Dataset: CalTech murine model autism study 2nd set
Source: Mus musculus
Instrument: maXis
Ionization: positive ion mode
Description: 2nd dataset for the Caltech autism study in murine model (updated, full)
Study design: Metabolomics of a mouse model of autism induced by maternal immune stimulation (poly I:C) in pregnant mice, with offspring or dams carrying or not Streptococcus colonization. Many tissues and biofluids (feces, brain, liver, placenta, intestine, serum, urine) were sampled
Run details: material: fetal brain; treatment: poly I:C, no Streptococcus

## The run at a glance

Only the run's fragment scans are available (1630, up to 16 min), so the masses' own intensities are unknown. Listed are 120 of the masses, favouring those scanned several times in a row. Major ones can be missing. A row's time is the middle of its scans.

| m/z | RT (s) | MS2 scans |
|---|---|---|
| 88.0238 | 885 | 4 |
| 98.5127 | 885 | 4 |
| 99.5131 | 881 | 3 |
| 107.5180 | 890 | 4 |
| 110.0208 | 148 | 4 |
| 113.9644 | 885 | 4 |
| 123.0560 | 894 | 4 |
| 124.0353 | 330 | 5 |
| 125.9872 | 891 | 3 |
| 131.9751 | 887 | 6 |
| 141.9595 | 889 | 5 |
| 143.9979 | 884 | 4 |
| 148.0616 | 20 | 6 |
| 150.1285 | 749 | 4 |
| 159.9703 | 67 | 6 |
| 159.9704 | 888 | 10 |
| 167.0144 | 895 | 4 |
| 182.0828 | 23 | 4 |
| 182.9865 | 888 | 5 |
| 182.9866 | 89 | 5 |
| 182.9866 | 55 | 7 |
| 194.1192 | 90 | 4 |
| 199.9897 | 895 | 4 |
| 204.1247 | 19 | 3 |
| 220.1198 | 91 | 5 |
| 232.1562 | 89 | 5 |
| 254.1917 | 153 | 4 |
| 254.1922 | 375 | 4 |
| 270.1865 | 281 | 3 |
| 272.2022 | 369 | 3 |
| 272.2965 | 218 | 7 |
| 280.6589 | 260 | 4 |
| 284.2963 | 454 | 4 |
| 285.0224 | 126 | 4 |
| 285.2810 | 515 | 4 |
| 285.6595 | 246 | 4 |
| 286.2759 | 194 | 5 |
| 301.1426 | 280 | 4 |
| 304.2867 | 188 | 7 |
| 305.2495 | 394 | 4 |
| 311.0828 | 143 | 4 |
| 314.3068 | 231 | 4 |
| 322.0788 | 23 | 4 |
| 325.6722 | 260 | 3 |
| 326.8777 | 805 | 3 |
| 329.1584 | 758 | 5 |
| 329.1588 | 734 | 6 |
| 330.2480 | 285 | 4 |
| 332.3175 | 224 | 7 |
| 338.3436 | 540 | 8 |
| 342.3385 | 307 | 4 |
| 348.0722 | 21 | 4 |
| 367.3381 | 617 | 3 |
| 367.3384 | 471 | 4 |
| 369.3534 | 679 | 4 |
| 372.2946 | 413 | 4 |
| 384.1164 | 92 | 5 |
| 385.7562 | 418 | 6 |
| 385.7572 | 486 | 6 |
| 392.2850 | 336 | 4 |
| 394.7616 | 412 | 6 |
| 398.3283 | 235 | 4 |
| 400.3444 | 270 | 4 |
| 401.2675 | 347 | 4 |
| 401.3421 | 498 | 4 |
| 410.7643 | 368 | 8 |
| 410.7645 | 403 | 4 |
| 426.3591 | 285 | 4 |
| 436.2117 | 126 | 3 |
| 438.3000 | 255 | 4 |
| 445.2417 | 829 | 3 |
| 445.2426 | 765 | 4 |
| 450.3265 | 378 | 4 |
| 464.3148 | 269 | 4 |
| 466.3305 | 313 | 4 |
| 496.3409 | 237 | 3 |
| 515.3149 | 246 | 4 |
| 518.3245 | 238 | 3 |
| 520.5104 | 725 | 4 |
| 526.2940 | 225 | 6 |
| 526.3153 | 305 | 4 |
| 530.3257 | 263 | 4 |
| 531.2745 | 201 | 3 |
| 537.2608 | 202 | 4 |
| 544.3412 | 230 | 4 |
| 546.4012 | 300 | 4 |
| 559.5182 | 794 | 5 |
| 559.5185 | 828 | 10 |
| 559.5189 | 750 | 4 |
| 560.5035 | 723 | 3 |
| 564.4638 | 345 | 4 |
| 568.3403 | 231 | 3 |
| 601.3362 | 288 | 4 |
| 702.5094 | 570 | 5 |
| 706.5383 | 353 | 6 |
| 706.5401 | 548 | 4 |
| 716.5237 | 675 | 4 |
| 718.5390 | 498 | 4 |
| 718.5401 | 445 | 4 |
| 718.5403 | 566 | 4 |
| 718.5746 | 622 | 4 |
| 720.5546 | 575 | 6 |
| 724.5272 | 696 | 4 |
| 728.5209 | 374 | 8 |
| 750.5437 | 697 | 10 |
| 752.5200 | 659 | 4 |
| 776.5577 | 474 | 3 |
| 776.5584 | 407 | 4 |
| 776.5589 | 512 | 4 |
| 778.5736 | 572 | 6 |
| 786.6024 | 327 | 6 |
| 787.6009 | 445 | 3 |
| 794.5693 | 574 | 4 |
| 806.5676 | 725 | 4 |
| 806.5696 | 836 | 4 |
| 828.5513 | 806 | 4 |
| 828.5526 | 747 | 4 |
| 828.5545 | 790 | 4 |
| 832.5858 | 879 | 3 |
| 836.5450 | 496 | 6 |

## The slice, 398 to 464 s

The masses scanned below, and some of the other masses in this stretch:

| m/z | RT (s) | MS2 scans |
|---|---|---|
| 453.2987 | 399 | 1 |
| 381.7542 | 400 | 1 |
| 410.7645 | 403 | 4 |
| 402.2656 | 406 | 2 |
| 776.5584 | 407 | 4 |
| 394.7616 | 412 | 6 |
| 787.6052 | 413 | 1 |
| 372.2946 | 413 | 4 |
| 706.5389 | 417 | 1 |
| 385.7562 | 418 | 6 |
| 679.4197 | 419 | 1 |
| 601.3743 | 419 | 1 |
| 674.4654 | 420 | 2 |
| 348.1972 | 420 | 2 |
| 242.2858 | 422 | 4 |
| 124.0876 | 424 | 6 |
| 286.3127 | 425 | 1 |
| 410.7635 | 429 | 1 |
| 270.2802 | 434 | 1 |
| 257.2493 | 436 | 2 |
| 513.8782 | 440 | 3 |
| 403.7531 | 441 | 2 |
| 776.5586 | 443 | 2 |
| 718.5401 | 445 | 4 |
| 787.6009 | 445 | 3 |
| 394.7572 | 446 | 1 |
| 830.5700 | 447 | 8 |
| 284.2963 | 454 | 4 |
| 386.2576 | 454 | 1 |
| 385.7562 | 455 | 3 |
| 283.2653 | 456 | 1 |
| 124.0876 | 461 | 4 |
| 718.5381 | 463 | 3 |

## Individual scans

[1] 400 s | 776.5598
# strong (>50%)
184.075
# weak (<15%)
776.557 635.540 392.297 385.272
Ion formula probably C45H79NO7P+.
Peaks: 184.075 C5H15NO4P+ | 385.272 C18H42O6P+ | 392.297 C27H38NO+ | 776.557 precursor

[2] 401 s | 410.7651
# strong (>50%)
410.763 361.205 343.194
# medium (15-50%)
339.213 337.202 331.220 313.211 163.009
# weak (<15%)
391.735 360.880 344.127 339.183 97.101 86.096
Fragments with one fitting formula: 97.101 C7H13+, 86.096 C5H12N+. No confident formula. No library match.

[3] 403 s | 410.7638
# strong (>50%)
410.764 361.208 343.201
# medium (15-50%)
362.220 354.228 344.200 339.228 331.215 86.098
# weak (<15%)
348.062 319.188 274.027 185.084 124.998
Fragments with one fitting formula: 86.098 C5H12N+. Often a marker: 86.098 (leucine or isoleucine immonium); isomers are possible. No confident formula. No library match.

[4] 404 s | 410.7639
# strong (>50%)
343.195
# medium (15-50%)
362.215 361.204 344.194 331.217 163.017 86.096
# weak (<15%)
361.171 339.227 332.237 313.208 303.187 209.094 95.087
Fragments with one fitting formula: 95.087 C7H11+, 86.096 C5H12N+. Often a marker: 86.096 (leucine or isoleucine immonium); isomers are possible. No confident formula. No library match.

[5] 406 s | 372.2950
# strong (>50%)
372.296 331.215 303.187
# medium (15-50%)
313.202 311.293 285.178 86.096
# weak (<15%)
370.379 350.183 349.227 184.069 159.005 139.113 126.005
Fragments with one fitting formula: 139.113 C9H15O+, 86.096 C5H12N+. Often a marker: 86.096 (leucine or isoleucine immonium); isomers are possible. No confident formula. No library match.

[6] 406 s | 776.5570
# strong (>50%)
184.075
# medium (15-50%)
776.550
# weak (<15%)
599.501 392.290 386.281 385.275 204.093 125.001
Ion formula probably C45H79NO7P+.
Peaks: 125.001 C2H6O4P+

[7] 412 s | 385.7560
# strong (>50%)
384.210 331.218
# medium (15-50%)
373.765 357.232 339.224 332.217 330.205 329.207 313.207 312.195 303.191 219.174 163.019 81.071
No confident formula. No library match.

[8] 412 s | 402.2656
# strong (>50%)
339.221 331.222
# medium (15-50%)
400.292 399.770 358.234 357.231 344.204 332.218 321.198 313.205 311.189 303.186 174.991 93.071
Ion formula probably C24H36NO4+. Some main peaks are unassigned, so the spectrum may be mixed.

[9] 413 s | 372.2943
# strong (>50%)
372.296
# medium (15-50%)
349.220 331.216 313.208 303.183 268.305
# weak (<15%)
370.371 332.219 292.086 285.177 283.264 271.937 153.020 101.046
Ion formula probably C21H42NO2S+. The call may need more than this one scan.

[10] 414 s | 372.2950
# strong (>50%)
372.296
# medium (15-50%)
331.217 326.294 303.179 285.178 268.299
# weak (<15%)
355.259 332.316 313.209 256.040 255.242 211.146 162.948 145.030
No confident formula. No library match.

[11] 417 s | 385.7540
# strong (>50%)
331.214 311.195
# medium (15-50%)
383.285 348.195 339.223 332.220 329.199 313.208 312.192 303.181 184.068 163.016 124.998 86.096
Fragments with one fitting formula: 86.096 C5H12N+. Often a marker: 86.096 (leucine or isoleucine immonium); isomers are possible. No confident formula. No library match.

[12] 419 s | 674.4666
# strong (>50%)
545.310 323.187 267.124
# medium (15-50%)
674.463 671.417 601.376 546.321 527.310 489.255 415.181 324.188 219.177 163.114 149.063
Tentatively CC(C)(C)c1cc(CCC(=O)OCC(CO)(CO)COC(=O)CCc2cc(C(C)(C)C)c(O)c(C(C)(C)C)c2)cc(C(C)(C)C)c1O or a related isomer (C39H60O8, [M+NH4]+). Estimated probability 0.51. Class: Benzene and substituted derivatives.
Peaks: 267.124 C14H19O5+ | 323.187 C18H27O5+ | 545.310 C31H45O8+ | 546.321 C31H46O8+• | 601.376 C35H53O8+ loss of C4H11N | 674.463 precursor
Candidates for C39H60O8 [M+NH4]+, with the chance of each: CC(C)(C)c1cc(CCC(=O)OCC(CO)(CO)COC(=O)CCc2cc(C(C)(C)C)c(O)c(C(C)(C)C)c2)cc(C(C)(C)C)c1O (47%) | other (53%)

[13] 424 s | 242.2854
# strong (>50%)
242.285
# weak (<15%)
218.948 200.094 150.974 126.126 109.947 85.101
Ion formula probably C16H36N+.

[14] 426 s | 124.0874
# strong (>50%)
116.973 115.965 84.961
Ion formula probably C6H10N3+.

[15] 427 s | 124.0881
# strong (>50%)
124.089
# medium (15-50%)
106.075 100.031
Ion formula probably C6H10N3+. A better scan would help confirm this.

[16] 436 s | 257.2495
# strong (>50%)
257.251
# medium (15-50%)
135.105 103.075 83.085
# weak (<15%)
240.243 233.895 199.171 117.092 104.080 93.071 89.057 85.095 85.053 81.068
Fragments with one fitting formula: 117.092 C6H13O2+. No confident formula. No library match.

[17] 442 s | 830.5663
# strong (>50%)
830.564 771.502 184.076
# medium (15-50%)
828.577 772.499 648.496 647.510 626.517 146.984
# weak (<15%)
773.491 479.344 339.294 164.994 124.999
Ion formula probably C46H82NNaO8P+. Estimated probability 0.56.
Peaks: 146.984 C4H4O4P+ | 184.076 C12H10NO+ | 339.294 C24H37N+• | 647.510 C43H67O4+ | 771.502 C43H73NaO8P+ loss of C3H9N | 772.499 C43H74NaO8P+• | 830.564 precursor

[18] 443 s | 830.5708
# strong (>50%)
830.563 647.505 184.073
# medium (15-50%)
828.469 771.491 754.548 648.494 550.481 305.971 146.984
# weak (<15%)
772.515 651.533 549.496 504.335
Probably PC 38:5, C46H82NO8P, as [M+Na]+. A better scan would help confirm this. Estimated probability 0.86.
Peaks: 146.984 C4H4O4P+ | 549.496 C38H63NO+• | 771.491 C43H73NaO8P+ loss of C3H9N

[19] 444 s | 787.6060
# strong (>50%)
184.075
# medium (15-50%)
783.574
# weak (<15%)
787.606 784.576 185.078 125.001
Composition C44H85NO8P+; not identified further. Estimated probability 0.92. Class: Glycerophospholipids. The selected precursor is its M+1 isotope peak.

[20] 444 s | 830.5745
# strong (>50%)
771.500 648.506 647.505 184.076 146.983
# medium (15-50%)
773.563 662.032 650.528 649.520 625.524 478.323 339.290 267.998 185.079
Ion formula probably C46H82NNaO8P+. Estimated probability 0.85. Class: Glycerophospholipids. A better scan would help confirm this.
Peaks: 146.983 C2H5NaO4P+ | 184.076 C12H10NO+ | 267.998 C8H8NNaO6P+ | 771.500 C43H73NaO8P+ loss of C3H9N

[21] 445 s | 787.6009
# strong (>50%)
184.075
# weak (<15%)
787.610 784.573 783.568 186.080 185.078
Ion formula probably C44H85NO8P+. The selected precursor is its M+1 isotope peak. Estimated probability 0.77.

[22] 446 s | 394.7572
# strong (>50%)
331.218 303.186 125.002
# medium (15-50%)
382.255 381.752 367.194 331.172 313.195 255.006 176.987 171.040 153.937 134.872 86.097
Fragments with one fitting formula: 171.040 C6H7N2O4+, 86.097 C5H12N+. Often a marker: 86.097 (leucine or isoleucine immonium); isomers are possible. No confident formula. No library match.

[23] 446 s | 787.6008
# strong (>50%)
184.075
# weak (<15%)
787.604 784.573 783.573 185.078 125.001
Ion formula probably C44H85NO8P+. The selected precursor is its M+1 isotope peak. Estimated probability 0.77.

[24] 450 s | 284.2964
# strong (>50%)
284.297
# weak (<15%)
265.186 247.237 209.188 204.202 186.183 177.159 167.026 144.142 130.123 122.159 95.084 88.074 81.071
Ion formula probably C18H38NO+.

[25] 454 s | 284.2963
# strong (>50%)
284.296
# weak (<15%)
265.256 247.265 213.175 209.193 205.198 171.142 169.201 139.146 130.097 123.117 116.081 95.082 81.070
Ion formula probably C18H38NO+.

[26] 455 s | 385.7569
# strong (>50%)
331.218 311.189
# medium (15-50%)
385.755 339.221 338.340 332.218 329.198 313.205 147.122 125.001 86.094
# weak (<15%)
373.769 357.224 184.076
No confident formula. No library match.

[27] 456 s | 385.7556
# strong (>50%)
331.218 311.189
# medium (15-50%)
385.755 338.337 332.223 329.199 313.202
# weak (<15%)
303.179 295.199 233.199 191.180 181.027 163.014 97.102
Fragments with one fitting formula: 97.102 C7H13+. No confident formula. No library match.

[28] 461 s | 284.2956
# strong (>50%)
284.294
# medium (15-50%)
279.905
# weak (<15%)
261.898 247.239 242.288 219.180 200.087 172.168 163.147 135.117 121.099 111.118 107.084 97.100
Ion formula probably C18H38NO+.

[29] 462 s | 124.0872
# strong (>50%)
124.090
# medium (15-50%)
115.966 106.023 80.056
Ion formula probably C6H10N3+.

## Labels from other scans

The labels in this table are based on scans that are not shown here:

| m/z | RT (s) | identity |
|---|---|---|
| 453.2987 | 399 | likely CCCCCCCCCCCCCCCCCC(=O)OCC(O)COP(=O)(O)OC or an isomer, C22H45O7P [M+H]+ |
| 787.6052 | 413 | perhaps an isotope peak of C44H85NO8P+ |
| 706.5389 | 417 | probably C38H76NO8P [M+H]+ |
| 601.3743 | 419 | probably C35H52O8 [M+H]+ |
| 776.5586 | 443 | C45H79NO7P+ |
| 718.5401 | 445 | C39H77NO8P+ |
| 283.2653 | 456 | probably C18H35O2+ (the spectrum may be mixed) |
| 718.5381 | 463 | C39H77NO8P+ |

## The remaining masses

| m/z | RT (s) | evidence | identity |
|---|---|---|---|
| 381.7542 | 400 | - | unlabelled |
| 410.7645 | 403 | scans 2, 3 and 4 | unlabelled |
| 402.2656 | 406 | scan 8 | tentatively C24H36NO4+ (the spectrum may be mixed) |
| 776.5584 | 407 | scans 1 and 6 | tentatively C45H79NO7P+ |
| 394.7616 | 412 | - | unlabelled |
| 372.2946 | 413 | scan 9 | tentatively C21H42NO2S+ |
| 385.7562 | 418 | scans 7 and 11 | unlabelled |
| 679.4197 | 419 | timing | probably [M+Na]+ of the molecule that gives 674.4654 (C39H60O8), usually a lab contaminant |
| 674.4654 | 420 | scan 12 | tentatively CC(C)(C)c1cc(CCC(=O)OCC(CO)(CO)COC(=O)CCc2cc(C(C)(C)C)c(O)c(C(C)(C)C)c2)cc(C(C)(C)C)c1O or an isomer, C39H60O8 [M+NH4]+, usually a lab contaminant |
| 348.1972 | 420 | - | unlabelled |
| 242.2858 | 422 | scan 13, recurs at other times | tentatively C16H36N+ (perhaps background, or a peak's tail) |
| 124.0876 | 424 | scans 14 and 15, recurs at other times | tentatively C6H10N3+ (perhaps background, or a peak's tail) |
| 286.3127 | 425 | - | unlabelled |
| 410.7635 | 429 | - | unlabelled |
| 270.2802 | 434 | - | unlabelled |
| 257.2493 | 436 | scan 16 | unlabelled |
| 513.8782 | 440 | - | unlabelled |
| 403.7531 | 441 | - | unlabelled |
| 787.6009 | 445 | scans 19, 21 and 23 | perhaps an isotope peak of C44H85NO8P+ |
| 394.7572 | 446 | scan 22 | unlabelled |
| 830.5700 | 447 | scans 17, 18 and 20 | likely PC 38:5, C46H82NO8P [M+Na]+ |
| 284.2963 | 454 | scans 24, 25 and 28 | tentatively C18H38NO+ |
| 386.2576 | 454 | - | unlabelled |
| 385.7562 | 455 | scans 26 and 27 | unlabelled |
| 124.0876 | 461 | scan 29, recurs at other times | tentatively C6H10N3+ (perhaps background, or a peak's tail) |

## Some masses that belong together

- At 420 s, 2 masses probably come from one molecule, tentatively CC(C)(C)c1cc(CCC(=O)OCC(CO)(CO)COC(=O)CCc2cc(C(C)(C)C)c(O)c(C(C)(C)C)c2)cc(C(C)(C)C)c1O or an isomer (C39H60O8), usually a lab contaminant: 674.4654 [M+NH4]+ and 679.4197 [M+Na]+.